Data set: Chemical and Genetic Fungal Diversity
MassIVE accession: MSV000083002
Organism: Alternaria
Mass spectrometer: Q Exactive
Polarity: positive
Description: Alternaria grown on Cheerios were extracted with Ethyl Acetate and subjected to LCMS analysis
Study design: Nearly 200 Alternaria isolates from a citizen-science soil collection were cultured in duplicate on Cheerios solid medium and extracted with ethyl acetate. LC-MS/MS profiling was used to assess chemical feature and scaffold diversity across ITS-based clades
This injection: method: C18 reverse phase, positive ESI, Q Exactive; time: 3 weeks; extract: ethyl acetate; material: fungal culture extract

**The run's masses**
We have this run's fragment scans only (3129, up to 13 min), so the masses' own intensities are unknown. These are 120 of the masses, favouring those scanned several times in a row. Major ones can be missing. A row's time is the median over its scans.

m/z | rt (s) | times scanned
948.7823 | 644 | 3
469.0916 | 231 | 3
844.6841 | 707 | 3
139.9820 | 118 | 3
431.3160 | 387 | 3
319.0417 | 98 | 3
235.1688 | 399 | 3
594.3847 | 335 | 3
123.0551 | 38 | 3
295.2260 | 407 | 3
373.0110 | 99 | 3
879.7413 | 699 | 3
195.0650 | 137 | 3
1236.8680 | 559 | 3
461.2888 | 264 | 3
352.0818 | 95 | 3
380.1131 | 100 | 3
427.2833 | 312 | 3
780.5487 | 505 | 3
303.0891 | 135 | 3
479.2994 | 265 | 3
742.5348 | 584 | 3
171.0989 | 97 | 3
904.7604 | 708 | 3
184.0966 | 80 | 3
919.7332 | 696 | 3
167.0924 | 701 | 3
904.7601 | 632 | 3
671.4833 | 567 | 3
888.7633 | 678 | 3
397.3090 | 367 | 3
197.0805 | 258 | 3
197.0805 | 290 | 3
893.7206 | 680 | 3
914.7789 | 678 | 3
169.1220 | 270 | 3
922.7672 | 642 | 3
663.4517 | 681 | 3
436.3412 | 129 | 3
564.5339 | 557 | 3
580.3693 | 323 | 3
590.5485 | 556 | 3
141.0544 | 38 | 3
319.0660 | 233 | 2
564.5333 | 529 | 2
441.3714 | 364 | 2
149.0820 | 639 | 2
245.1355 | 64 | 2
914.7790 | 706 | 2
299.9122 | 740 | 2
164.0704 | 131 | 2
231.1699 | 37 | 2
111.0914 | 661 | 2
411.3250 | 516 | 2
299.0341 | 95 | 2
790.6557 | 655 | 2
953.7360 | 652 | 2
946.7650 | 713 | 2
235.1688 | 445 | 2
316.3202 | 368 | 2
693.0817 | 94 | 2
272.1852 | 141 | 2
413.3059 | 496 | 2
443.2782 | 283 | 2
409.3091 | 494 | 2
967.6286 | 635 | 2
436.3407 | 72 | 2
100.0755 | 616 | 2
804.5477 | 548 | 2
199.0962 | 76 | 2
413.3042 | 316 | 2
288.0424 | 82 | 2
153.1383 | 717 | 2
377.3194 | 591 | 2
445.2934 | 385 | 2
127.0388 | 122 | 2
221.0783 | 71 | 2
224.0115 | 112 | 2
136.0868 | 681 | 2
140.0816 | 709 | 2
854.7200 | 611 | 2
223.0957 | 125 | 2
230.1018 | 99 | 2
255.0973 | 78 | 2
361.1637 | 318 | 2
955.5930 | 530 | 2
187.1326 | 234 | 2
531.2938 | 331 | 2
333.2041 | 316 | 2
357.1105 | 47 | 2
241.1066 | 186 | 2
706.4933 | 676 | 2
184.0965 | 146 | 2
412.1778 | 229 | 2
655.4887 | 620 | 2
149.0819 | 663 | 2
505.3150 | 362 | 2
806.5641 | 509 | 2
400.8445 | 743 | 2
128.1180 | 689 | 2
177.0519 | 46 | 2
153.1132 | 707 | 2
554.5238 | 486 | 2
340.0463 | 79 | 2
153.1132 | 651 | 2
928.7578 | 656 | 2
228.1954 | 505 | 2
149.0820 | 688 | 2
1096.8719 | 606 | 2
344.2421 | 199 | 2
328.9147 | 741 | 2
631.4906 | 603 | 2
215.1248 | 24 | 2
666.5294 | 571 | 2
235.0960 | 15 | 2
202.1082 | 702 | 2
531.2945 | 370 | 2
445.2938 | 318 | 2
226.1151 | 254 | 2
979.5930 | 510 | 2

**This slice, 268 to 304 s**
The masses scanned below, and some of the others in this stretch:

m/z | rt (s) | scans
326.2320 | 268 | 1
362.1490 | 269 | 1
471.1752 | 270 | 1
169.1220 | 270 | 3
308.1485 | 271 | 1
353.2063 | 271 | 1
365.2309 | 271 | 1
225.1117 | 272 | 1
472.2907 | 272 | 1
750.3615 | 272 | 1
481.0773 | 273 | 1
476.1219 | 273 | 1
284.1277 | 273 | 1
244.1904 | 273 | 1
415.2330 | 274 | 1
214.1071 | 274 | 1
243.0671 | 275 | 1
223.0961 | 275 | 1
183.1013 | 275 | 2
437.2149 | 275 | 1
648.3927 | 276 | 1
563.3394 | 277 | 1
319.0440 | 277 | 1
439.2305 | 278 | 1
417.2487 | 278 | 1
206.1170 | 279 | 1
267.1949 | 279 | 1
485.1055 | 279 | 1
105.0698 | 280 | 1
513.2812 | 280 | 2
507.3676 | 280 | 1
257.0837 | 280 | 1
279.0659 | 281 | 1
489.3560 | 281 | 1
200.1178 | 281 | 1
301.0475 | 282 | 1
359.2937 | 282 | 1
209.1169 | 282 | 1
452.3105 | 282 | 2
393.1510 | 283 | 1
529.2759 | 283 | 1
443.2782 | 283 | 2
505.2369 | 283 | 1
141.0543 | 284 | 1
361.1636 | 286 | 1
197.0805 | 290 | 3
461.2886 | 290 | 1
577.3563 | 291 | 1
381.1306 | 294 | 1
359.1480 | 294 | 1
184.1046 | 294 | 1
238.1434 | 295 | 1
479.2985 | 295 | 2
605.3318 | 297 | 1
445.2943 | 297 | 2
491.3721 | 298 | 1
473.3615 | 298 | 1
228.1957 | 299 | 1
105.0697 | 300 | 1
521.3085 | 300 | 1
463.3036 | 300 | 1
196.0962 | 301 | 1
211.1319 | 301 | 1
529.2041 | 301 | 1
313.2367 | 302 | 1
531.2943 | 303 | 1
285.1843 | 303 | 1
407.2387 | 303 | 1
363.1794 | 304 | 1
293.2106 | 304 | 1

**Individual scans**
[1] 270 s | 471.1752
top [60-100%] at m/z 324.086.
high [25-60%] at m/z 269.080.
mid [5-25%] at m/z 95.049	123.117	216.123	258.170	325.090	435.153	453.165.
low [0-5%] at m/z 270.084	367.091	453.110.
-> Ion formula probably C24H27N2O8+.
Peaks:
- m/z 453.165 C24H25N2O7+ loss of H2O
- m/z 435.153 C24H23N2O6+ loss of 2 H2O
- m/z 367.091 C19H15N2O6+
- m/z 324.086 C18H14NO5+
- m/z 269.080 C16H13O4+
- m/z 216.123 C10H18NO4+
- m/z 123.117 C9H15+
- m/z 95.049 C6H7O+

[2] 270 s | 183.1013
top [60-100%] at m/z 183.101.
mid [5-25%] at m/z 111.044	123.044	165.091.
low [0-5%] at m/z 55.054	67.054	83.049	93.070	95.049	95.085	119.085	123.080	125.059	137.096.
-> The ion is C10H15O3+.
Peaks:
- m/z 183.101 C10H15O3+ (precursor)
- m/z 165.091 C10H13O2+ loss of H2O
- m/z 137.096 C9H13O+ loss of CH2O2
- m/z 125.059 C7H9O2+ loss of C3H6O
- m/z 123.080 C8H11O+ loss of C2H4O2
- m/z 123.044 C7H7O2+ loss of C3H8O
- m/z 119.085 C9H11+ loss of CH2O2 + H2O
- m/z 111.044 C6H7O2+ loss of C4H8O
- m/z 95.085 C7H11+ loss of C3H4O3
- m/z 95.049 C6H7O+ loss of C4H8O2
- m/z 93.070 C7H9+ loss of C3H6O3
- m/z 83.049 C5H7O+
- m/z 67.054 C5H7+
- m/z 55.054 C4H7+

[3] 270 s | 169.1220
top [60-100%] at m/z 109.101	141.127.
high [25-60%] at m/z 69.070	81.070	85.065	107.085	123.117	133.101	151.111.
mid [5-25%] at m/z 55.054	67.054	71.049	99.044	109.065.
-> The ion is C10H17O2+.
Peaks:
- m/z 151.111 C10H15O+ loss of H2O
- m/z 141.127 C9H17O+ loss of CO
- m/z 133.101 C10H13+ loss of 2 H2O
- m/z 123.117 C9H15+ loss of CH2O2
- m/z 109.101 C8H13+ loss of C2H4O2
- m/z 109.065 C7H9O+ loss of C3H8O
- m/z 107.085 C8H11+ loss of C2H6O2
- m/z 99.044 C5H7O2+ loss of C5H10
- m/z 85.065 C5H9O+ loss of C5H8O
- m/z 81.070 C6H9+ loss of C4H8O2
- m/z 71.049 C4H7O+ loss of C6H10O
- m/z 69.070 C5H9+
- m/z 67.054 C5H7+
- m/z 55.054 C4H7+

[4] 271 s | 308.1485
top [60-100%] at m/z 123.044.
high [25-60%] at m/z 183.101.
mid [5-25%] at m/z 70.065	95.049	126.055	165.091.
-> The ion is C16H22NO5+.
Peaks:
- m/z 183.101 C10H15O3+
- m/z 165.091 C10H13O2+
- m/z 126.055 C6H8NO2+
- m/z 123.044 C7H7O2+
- m/z 95.049 C6H7O+
- m/z 70.065 C4H8N+

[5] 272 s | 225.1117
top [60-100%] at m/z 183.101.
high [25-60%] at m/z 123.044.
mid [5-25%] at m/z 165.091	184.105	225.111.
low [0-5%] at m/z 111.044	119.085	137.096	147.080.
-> Likely formula C12H16O4 ([M+H]+, ion C12H17O4+).
Peaks:
- m/z 225.111 C12H17O4+ (precursor)
- m/z 183.101 C10H15O3+ loss of C2H2O
- m/z 165.091 C10H13O2+ loss of C2H4O2
- m/z 147.080 C10H11O+ loss of C2H6O3
- m/z 137.096 C9H13O+ loss of C3H4O3
- m/z 123.044 C7H7O2+
- m/z 119.085 C9H11+
- m/z 111.044 C6H7O2+

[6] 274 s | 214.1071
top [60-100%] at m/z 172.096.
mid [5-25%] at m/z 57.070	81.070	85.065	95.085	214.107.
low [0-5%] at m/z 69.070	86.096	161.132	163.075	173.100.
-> The ion is C10H16NO4+.
Peaks:
- m/z 214.107 C10H16NO4+ (precursor)
- m/z 172.096 C8H14NO3+ loss of C2H2O
- m/z 95.085 C7H11+
- m/z 86.096 C5H12N+
- m/z 85.065 C5H9O+
- m/z 81.070 C6H9+
- m/z 69.070 C5H9+
- m/z 57.070 C4H9+

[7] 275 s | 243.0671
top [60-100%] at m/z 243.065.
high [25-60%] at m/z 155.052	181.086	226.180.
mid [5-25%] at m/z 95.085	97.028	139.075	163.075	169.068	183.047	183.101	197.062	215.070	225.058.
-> Ion formula probably C14H11O4+.

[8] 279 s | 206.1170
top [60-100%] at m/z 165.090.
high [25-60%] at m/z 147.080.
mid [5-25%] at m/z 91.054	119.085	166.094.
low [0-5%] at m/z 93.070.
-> The ion is C12H16NO2+.
Peaks:
- m/z 165.090 C10H13O2+ loss of C2H3N
- m/z 147.080 C10H11O+ loss of C2H5NO
- m/z 119.085 C9H11+ loss of C3H5NO2
- m/z 93.070 C7H9+
- m/z 91.054 C7H7+

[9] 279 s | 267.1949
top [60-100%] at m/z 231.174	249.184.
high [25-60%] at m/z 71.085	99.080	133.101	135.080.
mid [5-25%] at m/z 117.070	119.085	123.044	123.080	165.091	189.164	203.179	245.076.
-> Likely formula C16H26O3 ([M+H]+, ion C16H27O3+).
Peaks:
- m/z 249.184 C16H25O2+ loss of H2O
- m/z 231.174 C16H23O+ loss of 2 H2O
- m/z 203.179 C15H23+ loss of CH2O2 + H2O
- m/z 189.164 C14H21+ loss of C2H6O3
- m/z 165.091 C10H13O2+
- m/z 135.080 C9H11O+
- m/z 133.101 C10H13+
- m/z 123.080 C8H11O+
- m/z 123.044 C7H7O2+
- m/z 119.085 C9H11+
- m/z 117.070 C9H9+
- m/z 99.080 C6H11O+
- m/z 71.085 C5H11+

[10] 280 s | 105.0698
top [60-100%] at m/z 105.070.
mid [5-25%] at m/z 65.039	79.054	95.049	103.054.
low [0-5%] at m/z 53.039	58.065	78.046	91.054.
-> The ion is C8H9+.
Peaks:
- m/z 105.070 C8H9+ (precursor)
- m/z 91.054 C7H7+ loss of CH2
- m/z 79.054 C6H7+ loss of C2H2
- m/z 78.046 C6H6+•
- m/z 65.039 C5H5+ loss of C3H4
- m/z 53.039 C4H5+ loss of C4H4

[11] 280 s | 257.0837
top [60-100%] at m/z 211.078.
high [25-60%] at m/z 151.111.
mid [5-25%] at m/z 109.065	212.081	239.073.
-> Likely formula C12H16O4S ([M+H]+, ion C12H17O4S+).
Peaks:
- m/z 239.073 C12H15O3S+ loss of H2O
- m/z 211.078 C11H15O2S+ loss of CH2O2
- m/z 151.111 C10H15O+
- m/z 109.065 C7H9O+

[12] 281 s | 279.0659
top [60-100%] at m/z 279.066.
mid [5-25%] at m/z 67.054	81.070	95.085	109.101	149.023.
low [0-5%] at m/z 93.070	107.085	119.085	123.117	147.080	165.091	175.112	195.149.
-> Elutes with scan 11, and the two masses fit one molecule, C12H16O4S, as [M+H]+ there and [M+Na]+ here. The ion is then C12H16NaO4S+.
Peaks:
- m/z 279.066 C12H16NaO4S+ (precursor)
- m/z 175.112 C12H15O+
- m/z 165.091 C10H13O2+
- m/z 149.023 C8H5O3+
- m/z 147.080 C10H11O+
- m/z 123.117 C9H15+
- m/z 119.085 C9H11+
- m/z 109.101 C8H13+
- m/z 107.085 C8H11+
- m/z 95.085 C7H11+
- m/z 93.070 C7H9+
- m/z 81.070 C6H9+
- m/z 67.054 C5H7+

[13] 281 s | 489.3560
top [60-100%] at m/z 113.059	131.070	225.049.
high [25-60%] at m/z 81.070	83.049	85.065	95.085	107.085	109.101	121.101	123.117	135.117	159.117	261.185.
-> The ion is C30H49O5+.
Peaks:
- m/z 261.185 C17H25O2+
- m/z 159.117 C12H15+
- m/z 135.117 C10H15+
- m/z 131.070 C6H11O3+
- m/z 123.117 C9H15+
- m/z 113.059 C6H9O2+
- m/z 109.101 C8H13+
- m/z 107.085 C8H11+
- m/z 95.085 C7H11+
- m/z 85.065 C5H9O+
- m/z 83.049 C5H7O+
- m/z 81.070 C6H9+

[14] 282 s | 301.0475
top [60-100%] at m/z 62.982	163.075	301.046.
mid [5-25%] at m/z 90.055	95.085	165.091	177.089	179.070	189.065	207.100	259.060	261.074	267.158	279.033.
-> Appears at about the same time as scan 11, and the two masses fit one molecule, C12H16O4S, as [M+H]+ there and [M+2Na-H]+ here. Going by this scan only: Fragments with one fitting formula: 95.085 C7H11+, 90.055 C3H8NO2+. No confident formula. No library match.

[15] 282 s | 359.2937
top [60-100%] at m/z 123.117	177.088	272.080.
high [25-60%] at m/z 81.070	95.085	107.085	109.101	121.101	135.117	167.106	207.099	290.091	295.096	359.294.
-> The ion is C24H39O2+.
Peaks:
- m/z 359.294 C24H39O2+ (precursor)
- m/z 167.106 C10H15O2+
- m/z 135.117 C10H15+
- m/z 123.117 C9H15+
- m/z 109.101 C8H13+
- m/z 107.085 C8H11+
- m/z 95.085 C7H11+
- m/z 81.070 C6H9+

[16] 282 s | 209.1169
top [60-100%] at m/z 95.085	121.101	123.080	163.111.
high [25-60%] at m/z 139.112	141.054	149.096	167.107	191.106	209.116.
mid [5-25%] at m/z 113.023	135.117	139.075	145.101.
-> The ion is C12H17O3+.
Peaks:
- m/z 209.116 C12H17O3+ (precursor)
- m/z 191.106 C12H15O2+ loss of H2O
- m/z 167.107 C10H15O2+ loss of C2H2O
- m/z 163.111 C11H15O+ loss of CH2O2
- m/z 149.096 C10H13O+ loss of C2H4O2
- m/z 145.101 C11H13+ loss of CH2O2 + H2O
- m/z 141.054 C7H9O3+ loss of C5H8
- m/z 139.112 C9H15O+ loss of C3H2O2
- m/z 139.075 C8H11O2+ loss of C4H6O
- m/z 135.117 C10H15+ loss of C2H2O3
- m/z 123.080 C8H11O+ loss of C4H6O2
- m/z 113.023 C5H5O3+ loss of C7H12
- m/z 95.085 C7H11+

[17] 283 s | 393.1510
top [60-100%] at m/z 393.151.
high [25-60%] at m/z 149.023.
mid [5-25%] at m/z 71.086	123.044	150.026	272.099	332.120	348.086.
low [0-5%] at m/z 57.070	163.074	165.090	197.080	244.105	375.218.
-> Ion formula probably C18H26NaO8+.
Peaks:
- m/z 393.151 C18H26NaO8+ (precursor)
- m/z 197.080 C10H13O4+
- m/z 149.023 C8H5O3+
- m/z 123.044 C7H7O2+
- m/z 71.086 C5H11+
- m/z 57.070 C4H9+

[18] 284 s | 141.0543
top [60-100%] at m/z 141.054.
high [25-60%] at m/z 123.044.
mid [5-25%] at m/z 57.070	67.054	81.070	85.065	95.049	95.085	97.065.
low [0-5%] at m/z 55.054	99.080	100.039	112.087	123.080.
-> The ion is C7H9O3+.
Peaks:
- m/z 141.054 C7H9O3+ (precursor)
- m/z 123.044 C7H7O2+ loss of H2O
- m/z 97.065 C6H9O+ loss of CO2
- m/z 95.049 C6H7O+ loss of CH2O2
- m/z 85.065 C5H9O+ loss of C2O2
- m/z 67.054 C5H7+ loss of C2H2O3
- m/z 57.070 C4H9+ loss of C3O3
- m/z 55.054 C4H7+ loss of C3H2O3

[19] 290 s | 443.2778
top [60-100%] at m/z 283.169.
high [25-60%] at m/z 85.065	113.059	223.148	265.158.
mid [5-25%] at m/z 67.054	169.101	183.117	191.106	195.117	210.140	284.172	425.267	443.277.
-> The ion is C27H39O5+.
Peaks:
- m/z 443.277 C27H39O5+ (precursor)
- m/z 425.267 C27H37O4+ loss of H2O
- m/z 283.169 C19H23O2+
- m/z 265.158 C19H21O+
- m/z 223.148 C17H19+
- m/z 210.140 C16H18+•
- m/z 195.117 C15H15+
- m/z 191.106 C12H15O2+
- m/z 183.117 C14H15+
- m/z 169.101 C13H13+
- m/z 113.059 C6H9O2+
- m/z 85.065 C5H9O+
- m/z 67.054 C5H7+

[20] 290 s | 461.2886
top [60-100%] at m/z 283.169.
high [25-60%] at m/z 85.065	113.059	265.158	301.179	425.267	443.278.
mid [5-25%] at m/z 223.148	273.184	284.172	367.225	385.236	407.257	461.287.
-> The ion is C27H41O6+.
Peaks:
- m/z 461.287 C27H41O6+ (precursor)
- m/z 443.278 C27H39O5+ loss of H2O
- m/z 425.267 C27H37O4+ loss of 2 H2O
- m/z 407.257 C27H35O3+ loss of 3 H2O
- m/z 385.236 C24H33O4+ loss of C3H8O2
- m/z 367.225 C24H31O3+
- m/z 301.179 C19H25O3+
- m/z 283.169 C19H23O2+
- m/z 273.184 C18H25O2+
- m/z 223.148 C17H19+
- m/z 113.059 C6H9O2+
- m/z 85.065 C5H9O+

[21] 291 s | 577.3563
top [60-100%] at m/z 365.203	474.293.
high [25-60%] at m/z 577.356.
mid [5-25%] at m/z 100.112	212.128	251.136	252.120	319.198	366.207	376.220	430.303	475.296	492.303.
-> Likely formula C28H50N4O7 ([M+Na]+, ion C28H50N4NaO7+).
Peaks:
- m/z 577.356 C28H50N4NaO7+ (precursor)
- m/z 492.303 C24H43N3NaO6+ loss of C4H7NO
- m/z 474.293 C24H41N3NaO5+
- m/z 430.303 C23H41N3NaO3+
- m/z 376.220 C18H31N3NaO4+
- m/z 252.120 C11H19NNaO4+
- m/z 251.136 C11H20N2NaO3+
- m/z 212.128 C11H18NO3+
- m/z 100.112 C6H14N+

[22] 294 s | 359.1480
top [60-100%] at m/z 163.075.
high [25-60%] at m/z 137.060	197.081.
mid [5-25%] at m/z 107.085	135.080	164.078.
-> Likely formula C20H22O6 ([M+H]+, ion C20H23O6+).
Peaks:
- m/z 197.081 C10H13O4+
- m/z 163.075 C10H11O2+
- m/z 137.060 C8H9O2+
- m/z 135.080 C9H11O+
- m/z 107.085 C8H11+

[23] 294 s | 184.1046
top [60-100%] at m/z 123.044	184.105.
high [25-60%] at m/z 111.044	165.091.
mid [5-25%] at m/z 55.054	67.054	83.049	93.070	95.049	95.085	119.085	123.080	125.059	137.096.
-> Likely formula C10H14O3 ([M+H]+, ion C10H15O3+). What was isolated is the M+1 isotope of that ion.

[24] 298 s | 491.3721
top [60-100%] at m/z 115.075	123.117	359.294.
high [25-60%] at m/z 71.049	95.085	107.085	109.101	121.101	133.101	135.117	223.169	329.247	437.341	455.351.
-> The ion is C30H51O5+.
Peaks:
- m/z 455.351 C30H47O3+ loss of 2 H2O
- m/z 437.341 C30H45O2+ loss of 3 H2O
- m/z 359.294 C24H39O2+
- m/z 329.247 C22H33O2+
- m/z 223.169 C14H23O2+
- m/z 135.117 C10H15+
- m/z 133.101 C10H13+
- m/z 123.117 C9H15+
- m/z 115.075 C6H11O2+
- m/z 109.101 C8H13+
- m/z 107.085 C8H11+
- m/z 95.085 C7H11+
- m/z 71.049 C4H7O+

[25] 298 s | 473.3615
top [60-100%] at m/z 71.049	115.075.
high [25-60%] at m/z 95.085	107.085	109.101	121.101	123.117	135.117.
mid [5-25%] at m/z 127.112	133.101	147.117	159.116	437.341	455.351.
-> The ion is C30H49O4+.
Peaks:
- m/z 455.351 C30H47O3+ loss of H2O
- m/z 437.341 C30H45O2+ loss of 2 H2O
- m/z 159.116 C12H15+
- m/z 147.117 C11H15+
- m/z 135.117 C10H15+
- m/z 133.101 C10H13+
- m/z 127.112 C8H15O+
- m/z 123.117 C9H15+
- m/z 115.075 C6H11O2+
- m/z 109.101 C8H13+
- m/z 107.085 C8H11+
- m/z 95.085 C7H11+
- m/z 71.049 C4H7O+

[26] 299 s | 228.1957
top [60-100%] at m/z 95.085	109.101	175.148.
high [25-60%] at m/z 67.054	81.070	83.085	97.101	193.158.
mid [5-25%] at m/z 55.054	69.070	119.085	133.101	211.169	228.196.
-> The ion is C13H26NO2+. Likely class: Fatty Acyls.
Peaks:
- m/z 228.196 C13H26NO2+ (precursor)
- m/z 211.169 C13H23O2+ loss of NH3
- m/z 193.158 C13H21O+ loss of H2O + NH3
- m/z 175.148 C13H19+ loss of 2 H2O + NH3
- m/z 133.101 C10H13+
- m/z 119.085 C9H11+
- m/z 109.101 C8H13+
- m/z 97.101 C7H13+
- m/z 95.085 C7H11+
- m/z 83.085 C6H11+
- m/z 81.070 C6H9+
- m/z 69.070 C5H9+
- m/z 67.054 C5H7+
- m/z 55.054 C4H7+

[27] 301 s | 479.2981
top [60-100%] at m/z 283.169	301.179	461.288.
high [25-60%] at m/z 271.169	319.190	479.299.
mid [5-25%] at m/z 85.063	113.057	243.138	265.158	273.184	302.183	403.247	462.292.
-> Likely formula C27H42O7 ([M+H]+, ion C27H43O7+).
Peaks:
- m/z 479.299 C27H43O7+ (precursor)
- m/z 461.288 C27H41O6+ loss of H2O
- m/z 403.247 C24H35O5+ loss of C3H8O2
- m/z 319.190 C19H27O4+
- m/z 301.179 C19H25O3+
- m/z 273.184 C18H25O2+
- m/z 271.169 C18H23O2+
- m/z 243.138 C16H19O2+

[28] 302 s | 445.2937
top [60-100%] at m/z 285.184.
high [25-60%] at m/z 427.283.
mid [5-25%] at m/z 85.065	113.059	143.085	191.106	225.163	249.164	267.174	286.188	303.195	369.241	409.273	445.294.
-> The ion is C27H41O5+.
Peaks:
- m/z 445.294 C27H41O5+ (precursor)
- m/z 427.283 C27H39O4+ loss of H2O
- m/z 409.273 C27H37O3+ loss of 2 H2O
- m/z 369.241 C24H33O3+ loss of C3H8O2
- m/z 303.195 C19H27O3+
- m/z 285.184 C19H25O2+
- m/z 267.174 C19H23O+
- m/z 225.163 C17H21+
- m/z 191.106 C12H15O2+
- m/z 143.085 C11H11+
- m/z 113.059 C6H9O2+
- m/z 85.065 C5H9O+

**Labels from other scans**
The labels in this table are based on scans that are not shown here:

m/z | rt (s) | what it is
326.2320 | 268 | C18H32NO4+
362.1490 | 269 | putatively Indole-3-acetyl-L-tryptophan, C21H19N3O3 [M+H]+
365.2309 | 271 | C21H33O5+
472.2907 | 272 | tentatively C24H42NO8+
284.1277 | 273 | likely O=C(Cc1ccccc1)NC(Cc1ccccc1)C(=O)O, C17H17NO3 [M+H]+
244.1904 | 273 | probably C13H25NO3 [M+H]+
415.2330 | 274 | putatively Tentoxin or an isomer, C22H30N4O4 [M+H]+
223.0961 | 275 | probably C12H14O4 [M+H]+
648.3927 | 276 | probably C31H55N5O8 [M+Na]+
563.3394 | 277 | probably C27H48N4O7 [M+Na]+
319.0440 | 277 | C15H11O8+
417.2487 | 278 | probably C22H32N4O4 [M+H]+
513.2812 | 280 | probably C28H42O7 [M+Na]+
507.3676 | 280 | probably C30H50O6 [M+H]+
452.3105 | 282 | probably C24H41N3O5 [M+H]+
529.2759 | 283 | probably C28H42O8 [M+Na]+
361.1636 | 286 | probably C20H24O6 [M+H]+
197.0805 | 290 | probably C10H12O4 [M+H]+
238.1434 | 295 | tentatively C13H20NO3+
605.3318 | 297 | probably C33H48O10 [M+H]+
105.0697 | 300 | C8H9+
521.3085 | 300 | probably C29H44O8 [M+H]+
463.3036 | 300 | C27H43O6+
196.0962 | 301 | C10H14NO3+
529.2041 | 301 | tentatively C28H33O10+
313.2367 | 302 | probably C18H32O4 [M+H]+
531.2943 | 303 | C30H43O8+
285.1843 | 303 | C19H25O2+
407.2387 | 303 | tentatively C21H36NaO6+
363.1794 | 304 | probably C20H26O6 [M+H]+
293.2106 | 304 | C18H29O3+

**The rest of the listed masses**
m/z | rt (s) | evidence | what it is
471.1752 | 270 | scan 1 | tentatively C24H27N2O8+
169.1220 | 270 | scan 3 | C10H17O2+
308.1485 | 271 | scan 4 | C16H22NO5+
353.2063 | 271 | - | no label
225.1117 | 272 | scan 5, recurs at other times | probably C12H16O4 [M+H]+ (perhaps background, or a peak's tail)
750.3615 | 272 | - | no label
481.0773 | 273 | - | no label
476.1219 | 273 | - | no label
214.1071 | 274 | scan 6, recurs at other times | C10H16NO4+ (perhaps background, or a peak's tail)
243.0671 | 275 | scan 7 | tentatively C14H11O4+
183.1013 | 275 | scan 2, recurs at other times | C10H15O3+ (perhaps background, or a peak's tail)
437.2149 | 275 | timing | probably [M+Na]+ of the molecule that gives 415.2330 (putatively Tentoxin or an isomer)
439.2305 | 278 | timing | probably [M+Na]+ of the molecule that gives 417.2487 (C22H32N4O4)
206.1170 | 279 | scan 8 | C12H16NO2+
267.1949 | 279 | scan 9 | probably C16H26O3 [M+H]+
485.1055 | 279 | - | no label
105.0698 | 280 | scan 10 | C8H9+
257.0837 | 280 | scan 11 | probably C12H16O4S [M+H]+
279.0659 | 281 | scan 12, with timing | probably [M+Na]+ of the molecule that gives 257.0837 (C12H16O4S)
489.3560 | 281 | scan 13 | C30H49O5+
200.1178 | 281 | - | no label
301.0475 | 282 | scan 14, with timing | probably [M+2Na-H]+ of the molecule that gives 257.0837 (C12H16O4S)
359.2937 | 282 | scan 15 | C24H39O2+
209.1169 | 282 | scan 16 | C12H17O3+
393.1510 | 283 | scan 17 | tentatively C18H26NaO8+
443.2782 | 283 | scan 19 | C27H39O5+
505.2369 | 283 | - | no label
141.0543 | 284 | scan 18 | C7H9O3+
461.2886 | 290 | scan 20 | C27H41O6+
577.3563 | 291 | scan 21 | probably C28H50N4O7 [M+Na]+
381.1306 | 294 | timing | probably [M+Na]+ of the molecule that gives 359.1480 (C20H22O6)
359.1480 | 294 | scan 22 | probably C20H22O6 [M+H]+
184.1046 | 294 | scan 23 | perhaps an isotope peak of C10H15O3+
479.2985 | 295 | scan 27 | probably C27H42O7 [M+H]+
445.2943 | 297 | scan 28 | C27H41O5+
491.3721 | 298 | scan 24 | C30H51O5+
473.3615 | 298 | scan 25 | C30H49O4+
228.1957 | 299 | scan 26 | C13H26NO2+
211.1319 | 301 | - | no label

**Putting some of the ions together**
- At 274 s, 2 masses probably come from one molecule, putatively Tentoxin or an isomer (C22H30N4O4): 415.2330 [M+H]+ and 437.2149 [M+Na]+.
- At 278 s, 2 masses probably come from one molecule, C22H32N4O4: 417.2487 [M+H]+ and 439.2305 [M+Na]+.
- At 280 s, 3 masses probably come from one molecule, C12H16O4S: 257.0837 [M+H]+, 279.0659 [M+Na]+ and 301.0475 [M+2Na-H]+.
- At 294 s, 2 masses probably come from one molecule, C20H22O6: 359.1480 [M+H]+ and 381.1306 [M+Na]+.